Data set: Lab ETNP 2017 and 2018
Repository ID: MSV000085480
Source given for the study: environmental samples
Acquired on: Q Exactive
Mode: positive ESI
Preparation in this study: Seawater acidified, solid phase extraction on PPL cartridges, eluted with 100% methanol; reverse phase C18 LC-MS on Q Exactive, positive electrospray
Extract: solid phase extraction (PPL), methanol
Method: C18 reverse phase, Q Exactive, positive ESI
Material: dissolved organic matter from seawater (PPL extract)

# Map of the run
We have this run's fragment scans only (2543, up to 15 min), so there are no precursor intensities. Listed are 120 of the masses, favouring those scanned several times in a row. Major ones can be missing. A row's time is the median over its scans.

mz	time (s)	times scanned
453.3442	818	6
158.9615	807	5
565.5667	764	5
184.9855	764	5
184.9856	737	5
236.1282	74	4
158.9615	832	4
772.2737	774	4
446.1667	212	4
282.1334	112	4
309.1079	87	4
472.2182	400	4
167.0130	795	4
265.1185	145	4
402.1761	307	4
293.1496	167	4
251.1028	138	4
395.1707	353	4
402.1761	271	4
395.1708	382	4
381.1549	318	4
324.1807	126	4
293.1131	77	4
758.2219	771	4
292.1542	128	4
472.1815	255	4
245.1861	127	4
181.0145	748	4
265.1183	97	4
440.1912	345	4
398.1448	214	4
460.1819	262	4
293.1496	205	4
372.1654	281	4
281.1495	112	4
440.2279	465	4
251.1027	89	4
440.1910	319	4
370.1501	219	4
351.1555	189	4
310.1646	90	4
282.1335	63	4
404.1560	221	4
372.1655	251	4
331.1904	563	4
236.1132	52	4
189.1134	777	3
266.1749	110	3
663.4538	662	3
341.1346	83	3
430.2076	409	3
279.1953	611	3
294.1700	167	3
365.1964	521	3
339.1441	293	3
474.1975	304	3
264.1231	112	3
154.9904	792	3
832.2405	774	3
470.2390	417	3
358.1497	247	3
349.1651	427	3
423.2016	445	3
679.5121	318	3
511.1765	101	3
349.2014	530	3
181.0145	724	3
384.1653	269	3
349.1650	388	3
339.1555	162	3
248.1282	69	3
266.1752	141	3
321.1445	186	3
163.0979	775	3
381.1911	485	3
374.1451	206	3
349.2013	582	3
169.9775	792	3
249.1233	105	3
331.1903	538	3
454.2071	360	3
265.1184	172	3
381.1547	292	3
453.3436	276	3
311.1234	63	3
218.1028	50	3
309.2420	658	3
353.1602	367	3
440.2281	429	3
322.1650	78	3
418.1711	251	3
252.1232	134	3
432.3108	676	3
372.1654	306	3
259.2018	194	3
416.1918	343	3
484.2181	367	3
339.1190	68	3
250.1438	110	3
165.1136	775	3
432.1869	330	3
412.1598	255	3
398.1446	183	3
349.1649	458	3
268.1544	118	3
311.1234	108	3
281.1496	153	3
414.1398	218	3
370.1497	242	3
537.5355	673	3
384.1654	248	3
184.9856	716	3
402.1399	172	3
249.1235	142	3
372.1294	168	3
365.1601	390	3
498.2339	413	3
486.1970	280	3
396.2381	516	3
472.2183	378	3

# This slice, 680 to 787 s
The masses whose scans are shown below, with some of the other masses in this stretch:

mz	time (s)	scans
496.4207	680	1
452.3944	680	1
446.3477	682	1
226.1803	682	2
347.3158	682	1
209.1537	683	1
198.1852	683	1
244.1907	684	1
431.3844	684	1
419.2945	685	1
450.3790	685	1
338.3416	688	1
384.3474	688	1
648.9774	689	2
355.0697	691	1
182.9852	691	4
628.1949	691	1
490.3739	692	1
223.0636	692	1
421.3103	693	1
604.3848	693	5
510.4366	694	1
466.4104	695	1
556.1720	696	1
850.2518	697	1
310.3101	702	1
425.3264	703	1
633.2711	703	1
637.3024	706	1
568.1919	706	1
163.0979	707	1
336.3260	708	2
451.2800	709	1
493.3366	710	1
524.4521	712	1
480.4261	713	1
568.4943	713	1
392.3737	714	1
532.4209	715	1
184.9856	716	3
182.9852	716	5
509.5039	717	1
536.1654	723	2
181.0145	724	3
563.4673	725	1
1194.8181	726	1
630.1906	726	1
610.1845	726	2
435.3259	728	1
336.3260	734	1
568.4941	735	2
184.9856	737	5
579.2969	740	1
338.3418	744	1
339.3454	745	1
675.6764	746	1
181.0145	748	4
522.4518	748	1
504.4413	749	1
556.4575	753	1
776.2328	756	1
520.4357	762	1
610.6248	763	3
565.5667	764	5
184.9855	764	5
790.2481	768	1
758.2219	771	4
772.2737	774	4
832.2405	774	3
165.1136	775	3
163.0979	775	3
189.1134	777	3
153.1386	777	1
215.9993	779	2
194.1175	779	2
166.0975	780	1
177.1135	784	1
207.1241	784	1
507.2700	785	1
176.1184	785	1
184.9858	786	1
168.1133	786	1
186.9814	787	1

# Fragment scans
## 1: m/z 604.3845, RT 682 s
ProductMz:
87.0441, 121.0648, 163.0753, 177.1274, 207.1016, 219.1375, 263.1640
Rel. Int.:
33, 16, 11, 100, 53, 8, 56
[M+NH4]+ of C34H50O8, probably Cc1cc(CCC(=O)OCCOCCOCCOC(=O)CCc2cc(C)c(O)c(C(C)(C)C)c2)cc(C(C)(C)C)c1O. Likely class: Benzene and substituted derivatives.
Peak formulas, by exact mass:
m/z 263.1640 C16H23O3+ (piece *CCOC(=O)CCc1cc(C)c(O)c(C(C)(C)C)c1)
m/z 219.1375 C14H19O2+ (piece *C(=O)CCc1cc(C)c(O)c(C(C)(C)C)c1)
m/z 207.1016 C12H15O3+
m/z 177.1274 C12H17O+ (piece *Cc1cc(C)c(O)c(C(C)(C)C)c1)
m/z 163.0753 C10H11O2+
m/z 121.0648 C8H9O+
m/z 87.0441 C4H7O2+
Possible structures for C34H50O8 [M+NH4]+ (probability):
Cc1cc(CCC(=O)OCCOCCOCCOC(=O)CCc2cc(C)c(O)c(C(C)(C)C)c2)cc(C(C)(C)C)c1O: 0.85
something else: 0.15

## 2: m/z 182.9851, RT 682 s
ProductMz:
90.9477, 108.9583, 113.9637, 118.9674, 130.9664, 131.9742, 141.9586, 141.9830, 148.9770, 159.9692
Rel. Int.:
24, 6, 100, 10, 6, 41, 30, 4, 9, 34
Reads as iron adduct ion (FeC5H7N2O2+).

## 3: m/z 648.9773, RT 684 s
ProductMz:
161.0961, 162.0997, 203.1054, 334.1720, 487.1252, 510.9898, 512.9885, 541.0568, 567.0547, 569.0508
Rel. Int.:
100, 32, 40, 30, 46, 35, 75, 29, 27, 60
No confident formula. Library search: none.

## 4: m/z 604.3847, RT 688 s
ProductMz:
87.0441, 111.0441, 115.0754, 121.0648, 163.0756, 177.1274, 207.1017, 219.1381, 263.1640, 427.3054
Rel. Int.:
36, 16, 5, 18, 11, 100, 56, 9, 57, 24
[M+NH4]+ of C34H50O8, probably Cc1cc(CCC(=O)OCCOCCOCCOC(=O)CCc2cc(C)c(O)c(C(C)(C)C)c2)cc(C(C)(C)C)c1O. Likely class: Benzene and substituted derivatives.
Peak formulas, by exact mass:
m/z 427.3054 C24H43O6+
m/z 263.1640 C16H23O3+ (piece *CCOC(=O)CCc1cc(C)c(O)c(C(C)(C)C)c1)
m/z 219.1381 C14H19O2+ (piece *C(=O)CCc1cc(C)c(O)c(C(C)(C)C)c1)
m/z 207.1017 C12H15O3+
m/z 177.1274 C12H17O+ (piece *Cc1cc(C)c(O)c(C(C)(C)C)c1)
m/z 163.0756 C10H11O2+
m/z 121.0648 C8H9O+
m/z 115.0754 C6H11O2+
m/z 111.0441 C6H7O2+
m/z 87.0441 C4H7O2+
Possible structures for C34H50O8 [M+NH4]+ (probability):
Cc1cc(CCC(=O)OCCOCCOCCOC(=O)CCc2cc(C)c(O)c(C(C)(C)C)c2)cc(C(C)(C)C)c1O: 0.82
something else: 0.18

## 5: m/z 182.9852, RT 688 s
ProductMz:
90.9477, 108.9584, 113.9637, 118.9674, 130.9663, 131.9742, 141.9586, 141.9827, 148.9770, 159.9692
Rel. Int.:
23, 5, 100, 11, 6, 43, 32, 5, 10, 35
Reads as iron adduct ion (FeC5H7N2O2+).

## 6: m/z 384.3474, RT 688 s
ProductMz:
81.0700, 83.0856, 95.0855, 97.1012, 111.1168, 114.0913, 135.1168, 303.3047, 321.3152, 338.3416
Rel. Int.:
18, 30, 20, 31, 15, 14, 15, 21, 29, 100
C23H46NO3+; most likely C23H45NO3 as [M+H]+. No structure assigned.
Peak formulas, by exact mass:
m/z 338.3416 C22H44NO+
m/z 321.3152 C22H41O+
m/z 303.3047 C22H39+
m/z 135.1168 C10H15+
m/z 114.0913 C6H12NO+
m/z 111.1168 C8H15+
m/z 97.1012 C7H13+
m/z 95.0855 C7H11+
m/z 83.0856 C6H11+
m/z 81.0700 C6H9+
Possible structures for C23H45NO3 [M+H]+ (probability):
23-amino-23-oxotricosanoic acid, NC(=O)CCCCCCCCCCCCCCCCCCCCCC(=O)O: 0.14
something else: 0.86

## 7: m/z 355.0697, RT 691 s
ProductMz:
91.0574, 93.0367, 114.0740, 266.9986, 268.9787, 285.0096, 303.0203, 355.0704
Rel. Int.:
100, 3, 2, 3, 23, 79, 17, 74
Reads as siloxane background ion.

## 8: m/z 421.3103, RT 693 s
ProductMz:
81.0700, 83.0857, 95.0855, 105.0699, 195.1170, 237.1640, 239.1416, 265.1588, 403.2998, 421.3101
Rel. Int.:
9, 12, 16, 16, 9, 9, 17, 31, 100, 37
Composition C29H41O2+; not identified further.
Peak formulas, by exact mass:
m/z 421.3101 C29H41O2+ precursor
m/z 403.2998 C29H39O+
m/z 265.1588 C19H21O+
m/z 237.1640 C18H21+
m/z 195.1170 C15H15+
m/z 105.0699 C8H9+
m/z 95.0855 C7H11+
m/z 83.0857 C6H11+
m/z 81.0700 C6H9+

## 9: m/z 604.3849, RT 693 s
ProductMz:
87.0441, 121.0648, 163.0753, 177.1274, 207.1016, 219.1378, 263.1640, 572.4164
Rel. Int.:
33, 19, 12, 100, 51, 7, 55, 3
[M+NH4]+ of C34H50O8, probably Cc1cc(CCC(=O)OCCOCCOCCOC(=O)CCc2cc(C)c(O)c(C(C)(C)C)c2)cc(C(C)(C)C)c1O. Likely class: Benzene and substituted derivatives.
Peak formulas, by exact mass:
m/z 263.1640 C16H23O3+ (piece *CCOC(=O)CCc1cc(C)c(O)c(C(C)(C)C)c1)
m/z 219.1378 C14H19O2+ (piece *C(=O)CCc1cc(C)c(O)c(C(C)(C)C)c1)
m/z 207.1016 C12H15O3+
m/z 177.1274 C12H17O+ (piece *Cc1cc(C)c(O)c(C(C)(C)C)c1)
m/z 163.0753 C10H11O2+
m/z 121.0648 C8H9O+
m/z 87.0441 C4H7O2+
Possible structures for C34H50O8 [M+NH4]+ (probability):
Cc1cc(CCC(=O)OCCOCCOCCOC(=O)CCc2cc(C)c(O)c(C(C)(C)C)c2)cc(C(C)(C)C)c1O: 0.85
something else: 0.15

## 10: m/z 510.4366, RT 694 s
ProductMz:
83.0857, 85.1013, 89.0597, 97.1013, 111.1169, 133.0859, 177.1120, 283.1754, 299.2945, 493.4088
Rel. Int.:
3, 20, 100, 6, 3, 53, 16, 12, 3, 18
C27H60NO7+; most likely C27H56O7 as [M+NH4]+. No structure assigned. Likely class: Organooxygen compounds.
Peak formulas, by exact mass:
m/z 493.4088 C27H57O7+
m/z 283.1754 C12H27O7+
m/z 97.1013 C7H13+
m/z 85.1013 C6H13+
Possible structures for C27H56O7 [M+NH4]+ (probability):
CCCCCCCCCCCCCCCOCCOCCOCCOCCOCCOCCO: 0.50
something else: 0.50

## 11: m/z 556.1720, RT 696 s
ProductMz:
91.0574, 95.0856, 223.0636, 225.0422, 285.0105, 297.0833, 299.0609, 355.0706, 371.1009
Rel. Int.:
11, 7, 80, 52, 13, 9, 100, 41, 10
Reads as siloxane background ion.

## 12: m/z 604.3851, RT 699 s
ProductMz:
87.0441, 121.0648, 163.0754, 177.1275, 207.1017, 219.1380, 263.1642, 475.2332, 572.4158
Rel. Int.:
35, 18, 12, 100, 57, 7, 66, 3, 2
[M+NH4]+ of C34H50O8, probably Cc1cc(CCC(=O)OCCOCCOCCOC(=O)CCc2cc(C)c(O)c(C(C)(C)C)c2)cc(C(C)(C)C)c1O. Likely class: Benzene and substituted derivatives.
Peak formulas, by exact mass:
m/z 263.1642 C16H23O3+ (piece *CCOC(=O)CCc1cc(C)c(O)c(C(C)(C)C)c1)
m/z 219.1380 C14H19O2+ (piece *C(=O)CCc1cc(C)c(O)c(C(C)(C)C)c1)
m/z 207.1017 C12H15O3+
m/z 177.1275 C12H17O+ (piece *Cc1cc(C)c(O)c(C(C)(C)C)c1)
m/z 163.0754 C10H11O2+
m/z 121.0648 C8H9O+
m/z 87.0441 C4H7O2+
Possible structures for C34H50O8 [M+NH4]+ (probability):
Cc1cc(CCC(=O)OCCOCCOCCOC(=O)CCc2cc(C)c(O)c(C(C)(C)C)c2)cc(C(C)(C)C)c1O: 0.85
something else: 0.15

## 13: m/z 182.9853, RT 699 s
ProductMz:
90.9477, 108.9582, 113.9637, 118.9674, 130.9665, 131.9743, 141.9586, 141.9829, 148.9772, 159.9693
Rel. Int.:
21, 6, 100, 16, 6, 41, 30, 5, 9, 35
Reads as iron adduct ion (FeC5H7N2O2+).

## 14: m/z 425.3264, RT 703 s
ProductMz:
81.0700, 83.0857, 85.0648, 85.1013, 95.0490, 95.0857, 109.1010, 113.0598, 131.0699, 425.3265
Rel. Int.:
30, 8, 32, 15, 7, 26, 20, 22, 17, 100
Composition C25H45O5+; not identified further.
Peak formulas, by exact mass:
m/z 425.3265 C25H45O5+ precursor
m/z 131.0699 C6H11O3+
m/z 113.0598 C6H9O2+
m/z 109.1010 C8H13+
m/z 95.0857 C7H11+
m/z 95.0490 C6H7O+
m/z 85.1013 C6H13+
m/z 85.0648 C5H9O+
m/z 83.0857 C6H11+
m/z 81.0700 C6H9+

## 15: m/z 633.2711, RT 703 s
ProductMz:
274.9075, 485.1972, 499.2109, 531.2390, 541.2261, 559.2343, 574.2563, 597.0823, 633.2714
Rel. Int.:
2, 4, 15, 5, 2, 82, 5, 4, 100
C37H37N4O6+; most likely C37H36N4O6 as [M+H]+. No structure assigned. Likely class: Tetrapyrroles and derivatives.
Peak formulas, by exact mass:
m/z 633.2714 C37H37N4O6+ precursor
m/z 559.2343 C34H31N4O4+
m/z 531.2390 C33H31N4O3+

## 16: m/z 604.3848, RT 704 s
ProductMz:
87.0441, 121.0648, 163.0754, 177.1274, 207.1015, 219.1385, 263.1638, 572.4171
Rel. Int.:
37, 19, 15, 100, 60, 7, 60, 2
[M+NH4]+ of C34H50O8, probably Cc1cc(CCC(=O)OCCOCCOCCOC(=O)CCc2cc(C)c(O)c(C(C)(C)C)c2)cc(C(C)(C)C)c1O. Likely class: Benzene and substituted derivatives.
Peak formulas, by exact mass:
m/z 263.1638 C16H23O3+ (piece *CCOC(=O)CCc1cc(C)c(O)c(C(C)(C)C)c1)
m/z 219.1385 C14H19O2+ (piece *C(=O)CCc1cc(C)c(O)c(C(C)(C)C)c1)
m/z 207.1015 C12H15O3+
m/z 177.1274 C12H17O+ (piece *Cc1cc(C)c(O)c(C(C)(C)C)c1)
m/z 163.0754 C10H11O2+
m/z 121.0648 C8H9O+
m/z 87.0441 C4H7O2+
Possible structures for C34H50O8 [M+NH4]+ (probability):
Cc1cc(CCC(=O)OCCOCCOCCOC(=O)CCc2cc(C)c(O)c(C(C)(C)C)c2)cc(C(C)(C)C)c1O: 0.85
something else: 0.15

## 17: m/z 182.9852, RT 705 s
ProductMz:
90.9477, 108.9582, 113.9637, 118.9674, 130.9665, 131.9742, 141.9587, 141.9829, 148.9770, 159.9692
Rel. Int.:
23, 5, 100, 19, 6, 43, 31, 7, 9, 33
Reads as iron adduct ion (FeC5H7N2O2+).

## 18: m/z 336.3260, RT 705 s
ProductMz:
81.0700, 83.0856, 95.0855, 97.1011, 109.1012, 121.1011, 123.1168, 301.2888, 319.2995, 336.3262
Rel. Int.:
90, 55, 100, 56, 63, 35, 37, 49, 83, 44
C22H42NO+; most likely C22H41NO as [M+H]+. No structure assigned.
Peak formulas, by exact mass:
m/z 336.3262 C22H42NO+ precursor
m/z 319.2995 C22H39O+
m/z 301.2888 C22H37+
m/z 123.1168 C9H15+
m/z 121.1011 C9H13+
m/z 109.1012 C8H13+
m/z 97.1011 C7H13+
m/z 95.0855 C7H11+
m/z 83.0856 C6H11+
m/z 81.0700 C6H9+

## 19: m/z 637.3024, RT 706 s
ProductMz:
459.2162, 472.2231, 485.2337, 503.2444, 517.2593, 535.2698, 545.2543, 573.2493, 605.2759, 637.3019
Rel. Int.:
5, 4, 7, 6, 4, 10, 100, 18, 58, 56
C37H41N4O6+; most likely C37H40N4O6 as [M+H]+. No structure assigned. Likely class: Tetrapyrroles and derivatives.
Peak formulas, by exact mass:
m/z 637.3019 C37H41N4O6+ precursor
m/z 605.2759 C36H37N4O5+
m/z 573.2493 C35H33N4O4+
m/z 545.2543 C34H33N4O3+
m/z 535.2698 C33H35N4O3+
Possible structures for C37H40N4O6 [M+H]+ (probability):
C=Cc1c(C)c2cc3nc(c(CC(=O)OC)c4nc(cc5[nH]c(cc1[nH]2)c(C)c5CC)C(C)=C4C(=O)OC)C(=CCC(=O)OC)C3C: 0.26
C=Cc1c(C)c2cc3nc(c(CCC(=O)OC)c4nc(cc5[nH]c(cc1[nH]2)c(C)c5CC)C(C)=C4C(=O)OC)C(CCC(=O)O)=C3C: 0.03
something else: 0.71

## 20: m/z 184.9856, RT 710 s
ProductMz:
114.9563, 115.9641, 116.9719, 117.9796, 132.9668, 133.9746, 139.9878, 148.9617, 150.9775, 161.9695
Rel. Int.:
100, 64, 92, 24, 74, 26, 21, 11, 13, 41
Reads as inorganic or metal-containing ion.

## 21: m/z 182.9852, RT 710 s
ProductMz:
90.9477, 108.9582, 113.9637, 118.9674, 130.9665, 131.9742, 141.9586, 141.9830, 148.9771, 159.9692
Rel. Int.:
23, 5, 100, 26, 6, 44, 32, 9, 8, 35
Reads as iron adduct ion (FeC5H7N2O2+).

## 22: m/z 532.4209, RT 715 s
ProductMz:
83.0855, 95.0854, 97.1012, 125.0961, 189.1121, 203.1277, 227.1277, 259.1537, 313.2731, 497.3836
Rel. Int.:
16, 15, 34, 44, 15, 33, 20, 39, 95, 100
C29H58NO7+; most likely C29H54O7 as [M+NH4]+. No structure assigned. Likely class: Glycerolipids.
Peak formulas, by exact mass:
m/z 497.3836 C29H53O6+
m/z 313.2731 C19H37O3+
m/z 259.1537 C13H23O5+
m/z 227.1277 C12H19O4+
m/z 203.1277 C10H19O4+
m/z 189.1121 C9H17O4+
m/z 125.0961 C8H13O+
m/z 97.1012 C7H13+
m/z 95.0854 C7H11+
m/z 83.0855 C6H11+
Possible structures for C29H54O7 [M+NH4]+ (probability):
CCCCCCCCCCCCCCCC(=O)OCC(CO)OC(=O)CCCCCCCC(=O)OC (in silico): 0.05
CCCCCCCCCCCCCCCC(=O)OC(CO)COC(=O)CCCCCCCC(=O)OC (in silico): 0.05
something else: 0.90

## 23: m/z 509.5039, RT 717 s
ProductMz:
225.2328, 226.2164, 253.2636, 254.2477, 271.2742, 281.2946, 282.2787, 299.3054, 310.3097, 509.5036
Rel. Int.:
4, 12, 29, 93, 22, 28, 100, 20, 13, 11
C32H65N2O2+; most likely C32H64N2O2 as [M+H]+. No structure assigned. Likely class: Fatty Acyls.
Peak formulas, by exact mass:
m/z 509.5036 C32H65N2O2+ precursor
m/z 310.3097 C20H40NO+
m/z 299.3054 C18H39N2O+
m/z 282.2787 C18H36NO+
m/z 281.2946 C18H37N2+
m/z 271.2742 C16H35N2O+
m/z 254.2477 C16H32NO+
m/z 253.2636 C16H33N2+
m/z 226.2164 C14H28NO+
Possible structures for C32H64N2O2 [M+H]+ (probability):
N-[2-(tetradecanoylamino)ethyl]hexadecanamide, CCCCCCCCCCCCCCCC(=O)NCCNC(=O)CCCCCCCCCCCCC: 0.50
something else: 0.50

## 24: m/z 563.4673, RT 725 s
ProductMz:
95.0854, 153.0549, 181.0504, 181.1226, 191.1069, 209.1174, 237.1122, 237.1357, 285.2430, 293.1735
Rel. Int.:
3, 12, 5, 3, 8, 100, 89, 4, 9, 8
Composition C35H63O5+; not identified further.
Peak formulas, by exact mass:
m/z 293.1735 C17H25O4+
m/z 285.2430 C17H33O3+
m/z 237.1122 C13H17O4+
m/z 209.1174 C12H17O3+
m/z 191.1069 C12H15O2+
m/z 181.0504 C9H9O4+
m/z 153.0549 C8H9O3+

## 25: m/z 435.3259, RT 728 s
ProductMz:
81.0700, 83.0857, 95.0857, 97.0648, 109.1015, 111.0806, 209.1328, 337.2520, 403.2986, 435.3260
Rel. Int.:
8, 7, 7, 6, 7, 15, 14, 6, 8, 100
Composition C30H43O2+; not identified further.
Peak formulas, by exact mass:
m/z 435.3260 C30H43O2+ precursor
m/z 403.2986 C29H39O+
m/z 337.2520 C24H33O+
m/z 209.1328 C16H17+
m/z 111.0806 C7H11O+
m/z 109.1015 C8H13+
m/z 97.0648 C6H9O+
m/z 95.0857 C7H11+
m/z 83.0857 C6H11+
m/z 81.0700 C6H9+

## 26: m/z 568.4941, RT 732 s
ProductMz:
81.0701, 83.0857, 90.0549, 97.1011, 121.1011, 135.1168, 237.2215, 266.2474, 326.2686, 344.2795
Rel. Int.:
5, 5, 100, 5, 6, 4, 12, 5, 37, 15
Composition C34H66NO5+; not identified further. Likely class: Carboxylic acids and derivatives.
Peak formulas, by exact mass:
m/z 344.2795 C19H38NO4+
m/z 326.2686 C19H36NO3+
m/z 266.2474 C17H32NO+
m/z 237.2215 C16H29O+
m/z 121.1011 C9H13+
m/z 97.1011 C7H13+
m/z 90.0549 C3H8NO2+
m/z 83.0857 C6H11+
m/z 81.0701 C6H9+

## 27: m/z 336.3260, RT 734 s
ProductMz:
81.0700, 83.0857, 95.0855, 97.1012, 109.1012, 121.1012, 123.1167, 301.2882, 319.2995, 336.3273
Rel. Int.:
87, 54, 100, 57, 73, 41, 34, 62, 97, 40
C22H42NO+; most likely C22H41NO as [M+H]+. No structure assigned.
Peak formulas, by exact mass:
m/z 336.3273 C22H42NO+ precursor
m/z 319.2995 C22H39O+
m/z 301.2882 C22H37+
m/z 123.1167 C9H15+
m/z 121.1012 C9H13+
m/z 109.1012 C8H13+
m/z 97.1012 C7H13+
m/z 95.0855 C7H11+
m/z 83.0857 C6H11+
m/z 81.0700 C6H9+

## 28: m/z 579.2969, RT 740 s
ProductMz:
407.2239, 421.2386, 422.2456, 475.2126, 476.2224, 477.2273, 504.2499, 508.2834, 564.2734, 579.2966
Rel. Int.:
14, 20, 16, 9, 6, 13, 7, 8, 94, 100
C35H39N4O4+; most likely C35H38N4O4 as [M+H]+. No structure assigned. Likely class: Tetrapyrroles and derivatives.
Peak formulas, by exact mass:
m/z 579.2966 C35H39N4O4+ precursor
m/z 564.2734 C34H36N4O4+•
m/z 477.2273 C30H29N4O2+
m/z 476.2224 C32H30NO3+
m/z 475.2126 C30H27N4O2+
m/z 407.2239 C27H27N4+
Possible structures for C35H38N4O4 [M+H]+ (probability):
CCC1=C(C)C2=NC1=CC1=C(C)C3=C(O)CC(=C4NC(=C(C)C5=NC(=C2)C(C(C)=O)=C5C)C(C)C4CCC(=O)OC)C3=N1: 0.13
CCC(O)=C1C2=NC(=C1C)C=C1NC(=C3CC(=O)C4=C(C)C(=CC5=NC(=C2)C(C)=C5CC)N=C34)C(CCC(=O)OC)C1C: 0.06
something else: 0.81

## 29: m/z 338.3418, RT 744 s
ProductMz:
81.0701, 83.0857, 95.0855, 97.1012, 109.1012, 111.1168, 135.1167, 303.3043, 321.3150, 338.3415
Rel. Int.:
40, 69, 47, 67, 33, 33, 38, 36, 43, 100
Composition C22H44NO+; not identified further. Likely class: Fatty Acyls. Possibly formed in the source.
Peak formulas, by exact mass:
m/z 338.3415 C22H44NO+ precursor
m/z 321.3150 C22H41O+
m/z 303.3043 C22H39+
m/z 135.1167 C10H15+
m/z 111.1168 C8H15+
m/z 109.1012 C8H13+
m/z 97.1012 C7H13+
m/z 95.0855 C7H11+
m/z 83.0857 C6H11+
m/z 81.0701 C6H9+

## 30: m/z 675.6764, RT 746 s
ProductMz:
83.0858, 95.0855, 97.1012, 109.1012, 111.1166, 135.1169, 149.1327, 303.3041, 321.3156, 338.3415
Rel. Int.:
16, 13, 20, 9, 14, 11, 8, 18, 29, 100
Composition C44H87N2O2+; not identified further. Likely class: Fatty Acyls.
Peak formulas, by exact mass:
m/z 338.3415 C22H44NO+
m/z 321.3156 C22H41O+
m/z 303.3041 C22H39+
m/z 149.1327 C11H17+
m/z 135.1169 C10H15+
m/z 111.1166 C8H15+
m/z 109.1012 C8H13+
m/z 97.1012 C7H13+
m/z 95.0855 C7H11+
m/z 83.0858 C6H11+

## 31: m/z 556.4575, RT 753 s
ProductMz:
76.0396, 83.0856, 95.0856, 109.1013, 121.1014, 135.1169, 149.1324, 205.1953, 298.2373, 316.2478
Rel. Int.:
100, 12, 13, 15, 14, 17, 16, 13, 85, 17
Composition C32H62NO6+; not identified further. Likely class: Carboxylic acids and derivatives.
Peak formulas, by exact mass:
m/z 316.2478 C17H34NO4+
m/z 298.2373 C17H32NO3+
m/z 205.1953 C15H25+
m/z 149.1324 C11H17+
m/z 135.1169 C10H15+
m/z 121.1014 C9H13+
m/z 109.1013 C8H13+
m/z 95.0856 C7H11+
m/z 83.0856 C6H11+
m/z 76.0396 C2H6NO2+

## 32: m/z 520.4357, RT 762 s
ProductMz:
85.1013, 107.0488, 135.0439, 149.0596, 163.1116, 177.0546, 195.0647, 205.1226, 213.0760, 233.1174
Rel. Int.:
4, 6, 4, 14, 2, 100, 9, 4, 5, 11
C32H58NO4+; most likely C32H54O4 as [M+NH4]+. No structure assigned.
Peak formulas, by exact mass:
m/z 233.1174 C14H17O3+
m/z 205.1226 C13H17O2+
m/z 195.0647 C10H11O4+
m/z 177.0546 C10H9O3+
m/z 149.0596 C9H9O2+
m/z 107.0488 C7H7O+

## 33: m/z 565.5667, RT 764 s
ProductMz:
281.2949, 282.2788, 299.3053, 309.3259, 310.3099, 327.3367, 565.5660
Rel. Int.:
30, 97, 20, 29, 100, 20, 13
Composition C36H73N2O2+; not identified further. Likely class: Fatty Acyls.
Peak formulas, by exact mass:
m/z 565.5660 C36H73N2O2+ precursor
m/z 327.3367 C20H43N2O+
m/z 310.3099 C20H40NO+
m/z 309.3259 C20H41N2+
m/z 299.3053 C18H39N2O+
m/z 282.2788 C18H36NO+
m/z 281.2949 C18H37N2+

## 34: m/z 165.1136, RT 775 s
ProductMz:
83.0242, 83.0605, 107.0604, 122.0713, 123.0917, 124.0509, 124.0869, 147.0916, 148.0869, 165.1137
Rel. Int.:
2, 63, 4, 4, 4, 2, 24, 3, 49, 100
Composition C8H13N4+; not identified further.
Peak formulas, by exact mass:
m/z 165.1137 C8H13N4+ precursor
m/z 148.0869 C8H10N3+
m/z 124.0869 C6H10N3+
m/z 123.0917 C7H11N2+
m/z 122.0713 C6H8N3+
m/z 107.0604 C6H7N2+
m/z 83.0605 C4H7N2+

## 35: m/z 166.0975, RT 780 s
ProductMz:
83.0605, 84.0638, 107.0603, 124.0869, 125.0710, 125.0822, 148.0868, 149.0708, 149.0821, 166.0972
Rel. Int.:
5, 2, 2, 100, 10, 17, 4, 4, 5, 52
C8H12N3O+; most likely C8H11N3O as [M+H]+. No structure assigned.
Peak formulas, by exact mass:
m/z 166.0972 C8H12N3O+ precursor
m/z 125.0710 C6H9N2O+
m/z 124.0869 C6H10N3+
m/z 83.0605 C4H7N2+
Possible structures for C8H11N3O [M+H]+ (probability):
N-(2,5-dimethylpyrimidin-4-yl)acetamide, CC(=O)Nc1nc(C)ncc1C (in silico): 0.09
CC(=O)Nc1cnc(C)nc1C (in silico): 0.04
CC(=O)Nc1nc(C)cnc1C (in silico): 0.04
something else: 0.83

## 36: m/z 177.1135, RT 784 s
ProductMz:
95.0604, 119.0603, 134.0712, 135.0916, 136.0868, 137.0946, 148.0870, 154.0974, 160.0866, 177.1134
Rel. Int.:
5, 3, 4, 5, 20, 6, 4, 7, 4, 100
Composition C9H13N4+; not identified further.
Peak formulas, by exact mass:
m/z 177.1134 C9H13N4+ precursor
m/z 160.0866 C9H10N3+
m/z 148.0870 C8H10N3+
m/z 137.0946 C7H11N3+•
m/z 136.0868 C7H10N3+
m/z 135.0916 C8H11N2+
m/z 134.0712 C7H8N3+
m/z 119.0603 C7H7N2+
m/z 95.0604 C5H7N2+

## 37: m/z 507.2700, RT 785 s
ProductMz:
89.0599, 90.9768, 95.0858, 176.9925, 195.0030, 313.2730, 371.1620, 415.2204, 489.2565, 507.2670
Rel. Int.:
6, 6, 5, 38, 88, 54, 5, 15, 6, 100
Lipid LPG 16:0 (C22H45O9P, [M+Na]+); chains and positions are not fixed.
Peak formulas, by exact mass:
m/z 507.2670 C22H45NaO9P+ precursor
m/z 415.2204 C19H37NaO6P+
m/z 313.2730 C19H37O3+
m/z 195.0030 C3H9NaO6P+
m/z 176.9925 C3H7NaO5P+
m/z 95.0858 C7H11+
m/z 89.0599 C4H9O2+

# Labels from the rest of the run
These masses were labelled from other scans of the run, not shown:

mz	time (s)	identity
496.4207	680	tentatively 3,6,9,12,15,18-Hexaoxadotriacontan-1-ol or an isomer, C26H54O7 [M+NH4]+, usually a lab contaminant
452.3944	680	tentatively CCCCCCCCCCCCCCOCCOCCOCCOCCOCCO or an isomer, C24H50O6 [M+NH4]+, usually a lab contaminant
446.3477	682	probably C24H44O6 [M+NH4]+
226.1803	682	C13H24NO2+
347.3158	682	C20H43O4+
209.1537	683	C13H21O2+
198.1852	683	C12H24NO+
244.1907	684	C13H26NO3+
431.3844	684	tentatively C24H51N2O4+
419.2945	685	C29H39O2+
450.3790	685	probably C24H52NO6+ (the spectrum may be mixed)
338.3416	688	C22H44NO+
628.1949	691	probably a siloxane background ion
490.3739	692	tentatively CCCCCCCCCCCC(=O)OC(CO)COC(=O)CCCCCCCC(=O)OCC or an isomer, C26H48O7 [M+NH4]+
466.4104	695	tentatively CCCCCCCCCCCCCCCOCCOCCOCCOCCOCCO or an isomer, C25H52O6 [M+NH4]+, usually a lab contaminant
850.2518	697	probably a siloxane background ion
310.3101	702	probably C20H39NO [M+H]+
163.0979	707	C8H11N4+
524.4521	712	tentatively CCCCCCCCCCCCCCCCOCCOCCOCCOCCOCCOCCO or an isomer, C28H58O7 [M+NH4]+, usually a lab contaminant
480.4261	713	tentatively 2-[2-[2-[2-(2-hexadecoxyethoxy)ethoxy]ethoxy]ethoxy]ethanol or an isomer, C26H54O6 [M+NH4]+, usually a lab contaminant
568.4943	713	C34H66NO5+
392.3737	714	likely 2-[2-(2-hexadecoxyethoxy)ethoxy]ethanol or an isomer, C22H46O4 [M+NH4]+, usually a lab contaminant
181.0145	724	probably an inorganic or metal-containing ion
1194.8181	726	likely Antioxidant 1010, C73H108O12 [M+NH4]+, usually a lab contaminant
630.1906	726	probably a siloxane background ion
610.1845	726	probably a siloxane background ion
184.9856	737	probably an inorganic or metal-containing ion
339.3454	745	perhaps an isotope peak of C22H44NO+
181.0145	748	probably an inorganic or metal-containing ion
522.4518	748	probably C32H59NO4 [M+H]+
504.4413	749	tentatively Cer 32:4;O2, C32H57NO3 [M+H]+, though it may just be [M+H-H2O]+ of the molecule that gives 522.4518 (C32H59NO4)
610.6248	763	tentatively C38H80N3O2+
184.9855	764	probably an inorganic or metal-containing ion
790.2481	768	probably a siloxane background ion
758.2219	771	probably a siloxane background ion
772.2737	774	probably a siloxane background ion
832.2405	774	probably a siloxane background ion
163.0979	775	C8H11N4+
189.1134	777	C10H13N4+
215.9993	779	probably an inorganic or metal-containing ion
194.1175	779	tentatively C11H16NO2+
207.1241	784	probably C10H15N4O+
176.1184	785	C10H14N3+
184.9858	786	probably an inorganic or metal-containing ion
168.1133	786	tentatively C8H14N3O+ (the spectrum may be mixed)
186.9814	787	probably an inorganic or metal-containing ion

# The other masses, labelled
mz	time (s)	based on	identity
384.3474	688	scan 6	probably C23H45NO3 [M+H]+
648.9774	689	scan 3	no label
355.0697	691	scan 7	probably a siloxane background ion
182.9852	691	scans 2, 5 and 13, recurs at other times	probably an iron adduct ion (perhaps background, or a peak's tail)
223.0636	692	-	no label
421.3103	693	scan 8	C29H41O2+
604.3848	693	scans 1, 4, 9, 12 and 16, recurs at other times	likely Cc1cc(CCC(=O)OCCOCCOCCOC(=O)CCc2cc(C)c(O)c(C(C)(C)C)c2)cc(C(C)(C)C)c1O, C34H50O8 [M+NH4]+, usually a lab contaminant (perhaps background, or a peak's tail)
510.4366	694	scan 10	probably C27H56O7 [M+NH4]+
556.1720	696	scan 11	probably a siloxane background ion
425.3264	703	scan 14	C25H45O5+
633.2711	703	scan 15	probably C37H36N4O6 [M+H]+
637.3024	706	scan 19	probably C37H40N4O6 [M+H]+
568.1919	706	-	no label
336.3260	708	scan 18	probably C22H41NO [M+H]+
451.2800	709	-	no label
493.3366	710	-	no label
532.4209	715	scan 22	probably C29H54O7 [M+NH4]+
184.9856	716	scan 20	probably an inorganic or metal-containing ion
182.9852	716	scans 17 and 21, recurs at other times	probably an iron adduct ion (perhaps background, or a peak's tail)
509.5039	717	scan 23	probably C32H64N2O2 [M+H]+
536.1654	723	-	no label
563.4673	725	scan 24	C35H63O5+
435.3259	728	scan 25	C30H43O2+
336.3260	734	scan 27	probably C22H41NO [M+H]+
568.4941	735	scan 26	C34H66NO5+
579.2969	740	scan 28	probably C35H38N4O4 [M+H]+
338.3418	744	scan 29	C22H44NO+
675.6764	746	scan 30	C44H87N2O2+
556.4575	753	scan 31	C32H62NO6+
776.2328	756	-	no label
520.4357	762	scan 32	probably C32H54O4 [M+NH4]+
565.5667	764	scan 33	C36H73N2O2+
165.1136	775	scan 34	C8H13N4+
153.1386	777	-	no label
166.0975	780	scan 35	probably C8H11N3O [M+H]+
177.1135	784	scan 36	C9H13N4+
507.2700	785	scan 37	LPG 16:0, C22H45O9P [M+Na]+